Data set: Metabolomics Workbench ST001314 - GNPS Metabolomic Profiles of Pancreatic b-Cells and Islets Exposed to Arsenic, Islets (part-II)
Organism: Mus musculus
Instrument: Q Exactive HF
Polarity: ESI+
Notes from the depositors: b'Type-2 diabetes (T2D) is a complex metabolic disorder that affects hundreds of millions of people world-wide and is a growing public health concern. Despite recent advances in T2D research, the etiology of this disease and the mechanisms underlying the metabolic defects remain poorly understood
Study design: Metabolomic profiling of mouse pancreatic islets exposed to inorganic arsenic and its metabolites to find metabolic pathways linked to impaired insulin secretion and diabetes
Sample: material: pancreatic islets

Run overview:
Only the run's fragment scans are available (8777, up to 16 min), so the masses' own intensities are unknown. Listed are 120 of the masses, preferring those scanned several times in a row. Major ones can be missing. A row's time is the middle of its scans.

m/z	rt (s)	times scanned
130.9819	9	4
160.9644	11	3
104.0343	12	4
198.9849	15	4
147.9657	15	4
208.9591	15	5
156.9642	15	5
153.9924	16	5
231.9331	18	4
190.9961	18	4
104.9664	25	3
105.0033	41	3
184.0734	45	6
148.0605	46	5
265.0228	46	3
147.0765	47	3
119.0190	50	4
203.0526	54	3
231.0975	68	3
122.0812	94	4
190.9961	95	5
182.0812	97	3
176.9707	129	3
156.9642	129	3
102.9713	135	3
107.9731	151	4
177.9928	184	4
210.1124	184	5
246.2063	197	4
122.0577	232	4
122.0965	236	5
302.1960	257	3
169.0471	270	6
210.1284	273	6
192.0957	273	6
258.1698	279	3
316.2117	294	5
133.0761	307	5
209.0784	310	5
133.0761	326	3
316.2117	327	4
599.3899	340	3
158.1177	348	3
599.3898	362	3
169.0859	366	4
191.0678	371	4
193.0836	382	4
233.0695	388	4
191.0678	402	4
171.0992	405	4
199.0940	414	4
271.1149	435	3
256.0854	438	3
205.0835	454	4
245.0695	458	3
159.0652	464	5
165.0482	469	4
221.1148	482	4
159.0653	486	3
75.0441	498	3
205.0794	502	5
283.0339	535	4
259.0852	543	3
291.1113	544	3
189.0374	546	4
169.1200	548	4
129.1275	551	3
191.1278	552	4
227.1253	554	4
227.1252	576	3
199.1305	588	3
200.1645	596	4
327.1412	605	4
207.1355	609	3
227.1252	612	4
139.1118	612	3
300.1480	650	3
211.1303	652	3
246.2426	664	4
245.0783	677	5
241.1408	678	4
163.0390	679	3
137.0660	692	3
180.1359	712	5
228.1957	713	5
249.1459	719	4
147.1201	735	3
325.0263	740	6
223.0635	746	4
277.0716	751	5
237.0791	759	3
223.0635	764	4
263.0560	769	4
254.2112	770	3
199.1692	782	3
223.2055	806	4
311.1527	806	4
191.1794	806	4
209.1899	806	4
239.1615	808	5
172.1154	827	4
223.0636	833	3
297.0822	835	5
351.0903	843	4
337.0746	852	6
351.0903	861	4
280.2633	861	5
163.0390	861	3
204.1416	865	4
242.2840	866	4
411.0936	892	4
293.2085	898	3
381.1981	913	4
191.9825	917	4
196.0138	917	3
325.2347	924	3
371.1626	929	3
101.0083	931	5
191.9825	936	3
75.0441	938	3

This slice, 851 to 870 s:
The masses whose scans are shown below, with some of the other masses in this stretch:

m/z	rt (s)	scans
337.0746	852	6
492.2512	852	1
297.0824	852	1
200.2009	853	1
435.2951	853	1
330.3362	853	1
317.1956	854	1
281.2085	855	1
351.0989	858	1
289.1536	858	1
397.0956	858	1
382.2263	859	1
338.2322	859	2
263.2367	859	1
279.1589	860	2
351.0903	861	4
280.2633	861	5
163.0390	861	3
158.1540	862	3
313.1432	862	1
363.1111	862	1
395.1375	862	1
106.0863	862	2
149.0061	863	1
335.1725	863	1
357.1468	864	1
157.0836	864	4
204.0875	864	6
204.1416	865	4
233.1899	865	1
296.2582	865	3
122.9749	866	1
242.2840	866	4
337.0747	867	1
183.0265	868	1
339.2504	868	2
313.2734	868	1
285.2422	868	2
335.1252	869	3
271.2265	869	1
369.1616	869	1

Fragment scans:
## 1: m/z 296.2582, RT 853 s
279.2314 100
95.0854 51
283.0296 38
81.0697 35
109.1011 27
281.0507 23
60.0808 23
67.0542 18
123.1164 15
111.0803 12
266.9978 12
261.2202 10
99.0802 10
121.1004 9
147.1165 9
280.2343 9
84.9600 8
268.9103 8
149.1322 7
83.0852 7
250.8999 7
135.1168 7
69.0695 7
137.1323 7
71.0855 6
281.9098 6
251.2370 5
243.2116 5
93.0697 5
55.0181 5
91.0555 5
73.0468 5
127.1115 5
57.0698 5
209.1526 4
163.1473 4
The ion is C18H34NO2+. Confidence 0.99.
Peaks: 55.0181 C3H3O+; 57.0698 C4H9+; 67.0542 C5H7+; 69.0695 C5H9+; 71.0855 C5H11+; 81.0697 C6H9+; 83.0852 C6H11+; 93.0697 C7H9+; 95.0854 C7H11+; 99.0802 C6H11O+; 109.1011 C8H13+; 111.0803 C7H11O+; 121.1004 C9H13+; 123.1164 C9H15+; 127.1115 C8H15O+; 135.1168 C10H15+; 137.1323 C10H17+; 147.1165 C11H15+; 149.1322 C11H17+; 163.1473 C12H19+; 209.1526 C13H21O2+; 251.2370 C17H31O+; 261.2202 C18H29O+; 279.2314 C18H31O2+

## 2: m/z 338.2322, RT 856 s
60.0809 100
The ion is C19H32NO4+. A better scan would help confirm this. Confidence 0.91.
Peaks: 60.0809 C3H10N+

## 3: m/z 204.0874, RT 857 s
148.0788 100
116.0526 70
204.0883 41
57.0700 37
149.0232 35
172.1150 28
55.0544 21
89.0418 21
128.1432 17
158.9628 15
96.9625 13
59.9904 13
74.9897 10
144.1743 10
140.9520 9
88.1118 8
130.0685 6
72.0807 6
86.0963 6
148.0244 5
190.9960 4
The ion is C9H18NS2+. This ion alone may not settle the call. Confidence 0.95.
Peaks: 55.0544 C4H7+; 57.0700 C4H9+; 59.9904 CH2NS+; 72.0807 C4H10N+; 86.0963 C5H12N+; 88.1118 C5H14N+; 89.0418 C4H9S+; 116.0526 C5H10NS+; 128.1432 C8H18N+; 130.0685 C6H12NS+; 148.0244 C5H10NS2+; 172.1150 C9H18NS+; 204.0883 C9H18NS2+ precursor

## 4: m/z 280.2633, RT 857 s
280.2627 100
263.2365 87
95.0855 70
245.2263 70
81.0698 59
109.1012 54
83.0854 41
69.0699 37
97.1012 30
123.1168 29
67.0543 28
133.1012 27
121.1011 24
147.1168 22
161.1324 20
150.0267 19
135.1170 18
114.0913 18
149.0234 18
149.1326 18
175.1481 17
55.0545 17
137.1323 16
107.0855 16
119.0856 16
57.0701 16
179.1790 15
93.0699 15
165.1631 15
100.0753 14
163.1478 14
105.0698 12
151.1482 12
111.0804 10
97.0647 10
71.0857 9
Tentatively the lipid FA 18:2 amide (C18H33NO, [M+H]+). Confidence 0.66.
Peaks: 55.0545 C4H7+; 57.0701 C4H9+; 67.0543 C5H7+; 69.0699 C5H9+; 71.0857 C5H11+; 81.0698 C6H9+; 83.0854 C6H11+; 93.0699 C7H9+; 95.0855 C7H11+; 97.0647 C6H9O+; 97.1012 C7H13+; 100.0753 C5H10NO+; 105.0698 C8H9+; 107.0855 C8H11+; 109.1012 C8H13+; 111.0804 C7H11O+; 114.0913 C6H12NO+; 119.0856 C9H11+; 121.1011 C9H13+; 123.1168 C9H15+; 133.1012 C10H13+; 135.1170 C10H15+; 137.1323 C10H17+; 147.1168 C11H15+; 149.1326 C11H17+; 151.1482 C11H19+; 163.1478 C12H19+; 165.1631 C12H21+; 179.1790 C13H23+; 245.2263 C18H29+; 263.2365 C18H31O+; 280.2627 C18H34NO+ precursor

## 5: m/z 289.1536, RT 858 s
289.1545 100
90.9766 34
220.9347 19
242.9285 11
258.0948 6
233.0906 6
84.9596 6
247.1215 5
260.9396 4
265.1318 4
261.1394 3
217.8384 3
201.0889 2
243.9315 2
The ion is C12H27NaO4P+. This ion alone may not settle the call.

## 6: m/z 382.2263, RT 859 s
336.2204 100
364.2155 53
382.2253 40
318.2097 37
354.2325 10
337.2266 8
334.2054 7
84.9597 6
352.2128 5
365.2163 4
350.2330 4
Candidate ion formulas, none certain: C17H36NO6S+ 0.15. Losses from the precursor: H2O to 364.2155, CH2O2 to 336.2204, CH2O2 + H2O to 318.2097.

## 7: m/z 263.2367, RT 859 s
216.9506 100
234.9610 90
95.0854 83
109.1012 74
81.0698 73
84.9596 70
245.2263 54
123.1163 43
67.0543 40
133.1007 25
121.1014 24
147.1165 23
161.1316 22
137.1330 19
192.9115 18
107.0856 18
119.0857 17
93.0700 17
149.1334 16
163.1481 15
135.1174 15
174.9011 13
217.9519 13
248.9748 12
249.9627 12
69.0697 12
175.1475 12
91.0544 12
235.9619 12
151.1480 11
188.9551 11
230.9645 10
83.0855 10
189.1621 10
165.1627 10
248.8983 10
Comes out with scan 4, and the two masses fit one molecule, C18H33NO, as [M+H]+ there and [M+H-NH3]+ here. From this scan alone: Losses from the precursor: H2O to 245.2263.

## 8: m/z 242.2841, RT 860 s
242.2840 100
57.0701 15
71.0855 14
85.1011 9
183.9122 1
The ion is C16H36N+. Confidence 1.00. Class: Organonitrogen compounds.
Peaks: 57.0701 C4H9+; 71.0855 C5H11+; 85.1011 C6H13+; 242.2840 C16H36N+ precursor

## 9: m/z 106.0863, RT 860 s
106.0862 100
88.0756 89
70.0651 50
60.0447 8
The ion is C4H12NO2+. Confidence 1.00. Class: Organonitrogen compounds.
Peaks: 60.0447 C2H6NO+; 70.0651 C4H8N+; 88.0756 C4H10NO+; 106.0862 C4H12NO2+ precursor

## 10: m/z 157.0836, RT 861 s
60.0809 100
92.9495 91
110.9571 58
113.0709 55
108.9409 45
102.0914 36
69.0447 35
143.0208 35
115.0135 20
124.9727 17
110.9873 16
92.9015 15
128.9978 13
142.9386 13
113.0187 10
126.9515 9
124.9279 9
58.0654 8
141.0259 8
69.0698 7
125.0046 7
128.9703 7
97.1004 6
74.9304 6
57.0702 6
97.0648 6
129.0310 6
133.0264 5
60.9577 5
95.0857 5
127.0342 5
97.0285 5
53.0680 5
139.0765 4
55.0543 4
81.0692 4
Unknown.

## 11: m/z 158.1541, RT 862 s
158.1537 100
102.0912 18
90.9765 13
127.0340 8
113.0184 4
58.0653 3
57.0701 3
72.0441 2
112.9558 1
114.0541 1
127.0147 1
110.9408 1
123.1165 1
Best ion formula, uncertain: C9H20NO+. Confidence 0.67.
Peaks: 57.0701 C4H9+; 58.0653 C3H8N+; 72.0441 C3H6NO+; 102.0912 C5H12NO+; 123.1165 C9H15+; 158.1537 C9H20NO+ precursor

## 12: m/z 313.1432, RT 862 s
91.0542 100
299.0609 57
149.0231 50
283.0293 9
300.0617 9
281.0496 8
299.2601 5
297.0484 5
Best ion formula, uncertain: C19H21O4+. This spectrum alone may not be enough to confirm it. Confidence 0.78.
Peaks: 91.0542 C7H7+; 149.0231 C8H5O3+

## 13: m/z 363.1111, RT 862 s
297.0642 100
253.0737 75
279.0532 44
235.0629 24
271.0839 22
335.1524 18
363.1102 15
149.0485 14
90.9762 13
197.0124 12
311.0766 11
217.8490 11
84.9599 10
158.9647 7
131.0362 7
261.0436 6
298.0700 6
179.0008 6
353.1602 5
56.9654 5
Likely metal adduct ion. Confidence 0.61.

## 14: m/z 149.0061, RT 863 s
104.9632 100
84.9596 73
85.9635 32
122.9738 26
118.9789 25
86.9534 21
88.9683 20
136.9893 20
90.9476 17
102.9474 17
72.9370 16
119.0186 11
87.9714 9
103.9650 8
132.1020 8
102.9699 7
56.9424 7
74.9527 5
Likely inorganic or metal-containing ion. Confidence 0.80.

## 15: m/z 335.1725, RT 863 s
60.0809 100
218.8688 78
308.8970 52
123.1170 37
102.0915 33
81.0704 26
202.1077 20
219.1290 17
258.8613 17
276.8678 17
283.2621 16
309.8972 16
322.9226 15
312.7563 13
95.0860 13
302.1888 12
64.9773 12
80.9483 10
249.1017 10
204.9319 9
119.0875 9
Unknown.

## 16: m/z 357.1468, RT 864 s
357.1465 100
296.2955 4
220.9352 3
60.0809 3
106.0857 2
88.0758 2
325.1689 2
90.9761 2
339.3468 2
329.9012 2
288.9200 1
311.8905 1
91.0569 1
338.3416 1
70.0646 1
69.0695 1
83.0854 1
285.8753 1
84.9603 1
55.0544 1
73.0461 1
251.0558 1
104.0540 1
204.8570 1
Unknown.

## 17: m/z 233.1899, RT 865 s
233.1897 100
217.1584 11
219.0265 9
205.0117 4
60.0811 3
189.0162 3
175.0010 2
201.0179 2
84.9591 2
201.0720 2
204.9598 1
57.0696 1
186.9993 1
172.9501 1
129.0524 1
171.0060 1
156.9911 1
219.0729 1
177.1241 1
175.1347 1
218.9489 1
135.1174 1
Best ion formula, uncertain: C16H25O+.

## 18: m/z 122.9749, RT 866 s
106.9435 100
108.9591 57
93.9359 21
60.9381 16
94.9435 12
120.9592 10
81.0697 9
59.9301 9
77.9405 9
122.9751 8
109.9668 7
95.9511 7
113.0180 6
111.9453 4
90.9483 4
Likely inorganic or metal-containing ion. Confidence 0.80.

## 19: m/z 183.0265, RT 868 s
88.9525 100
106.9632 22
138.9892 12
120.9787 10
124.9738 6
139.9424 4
Likely inorganic or metal-containing ion. Confidence 0.80.

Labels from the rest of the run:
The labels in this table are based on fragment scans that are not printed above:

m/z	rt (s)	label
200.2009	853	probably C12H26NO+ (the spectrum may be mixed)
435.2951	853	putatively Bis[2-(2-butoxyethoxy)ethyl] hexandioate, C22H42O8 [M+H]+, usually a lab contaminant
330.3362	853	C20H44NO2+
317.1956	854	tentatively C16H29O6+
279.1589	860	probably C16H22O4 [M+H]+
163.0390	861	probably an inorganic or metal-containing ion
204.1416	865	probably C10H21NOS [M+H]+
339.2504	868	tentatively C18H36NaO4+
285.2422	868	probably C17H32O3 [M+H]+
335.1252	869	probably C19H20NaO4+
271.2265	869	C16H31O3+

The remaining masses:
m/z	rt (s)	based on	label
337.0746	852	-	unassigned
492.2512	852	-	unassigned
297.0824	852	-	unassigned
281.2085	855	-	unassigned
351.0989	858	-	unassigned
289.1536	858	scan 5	probably C12H27NaO4P+
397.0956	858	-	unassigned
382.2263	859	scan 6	unassigned
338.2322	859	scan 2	probably C19H32NO4+
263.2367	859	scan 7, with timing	probably [M+H-NH3]+ of the molecule that gives 280.2633 (tentatively FA 18:2 amide)
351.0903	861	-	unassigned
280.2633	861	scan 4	tentatively FA 18:2 amide, C18H33NO [M+H]+
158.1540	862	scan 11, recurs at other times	tentatively C9H20NO+ (perhaps background, or a peak's tail)
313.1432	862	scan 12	tentatively C19H21O4+
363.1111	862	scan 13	probably a metal adduct ion
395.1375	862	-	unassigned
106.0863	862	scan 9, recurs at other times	C4H12NO2+ (perhaps background, or a peak's tail)
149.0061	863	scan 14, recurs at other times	probably an inorganic or metal-containing ion (perhaps background, or a peak's tail)
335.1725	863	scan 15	unassigned
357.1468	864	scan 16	unassigned
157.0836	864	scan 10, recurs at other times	unassigned (perhaps background, or a peak's tail)
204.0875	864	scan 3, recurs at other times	probably C9H18NS2+ (perhaps background, or a peak's tail)
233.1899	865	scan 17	tentatively C16H25O+
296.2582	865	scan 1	C18H34NO2+
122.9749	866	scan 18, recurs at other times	probably an inorganic or metal-containing ion (perhaps background, or a peak's tail)
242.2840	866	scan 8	C16H36N+
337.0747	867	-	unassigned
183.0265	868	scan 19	probably an inorganic or metal-containing ion
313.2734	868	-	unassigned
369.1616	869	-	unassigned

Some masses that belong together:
- At 861 s, 2 masses probably come from one molecule, tentatively FA 18:2 amide (C18H33NO): 280.2633 [M+H]+ and 263.2367 [M+H-NH3]+.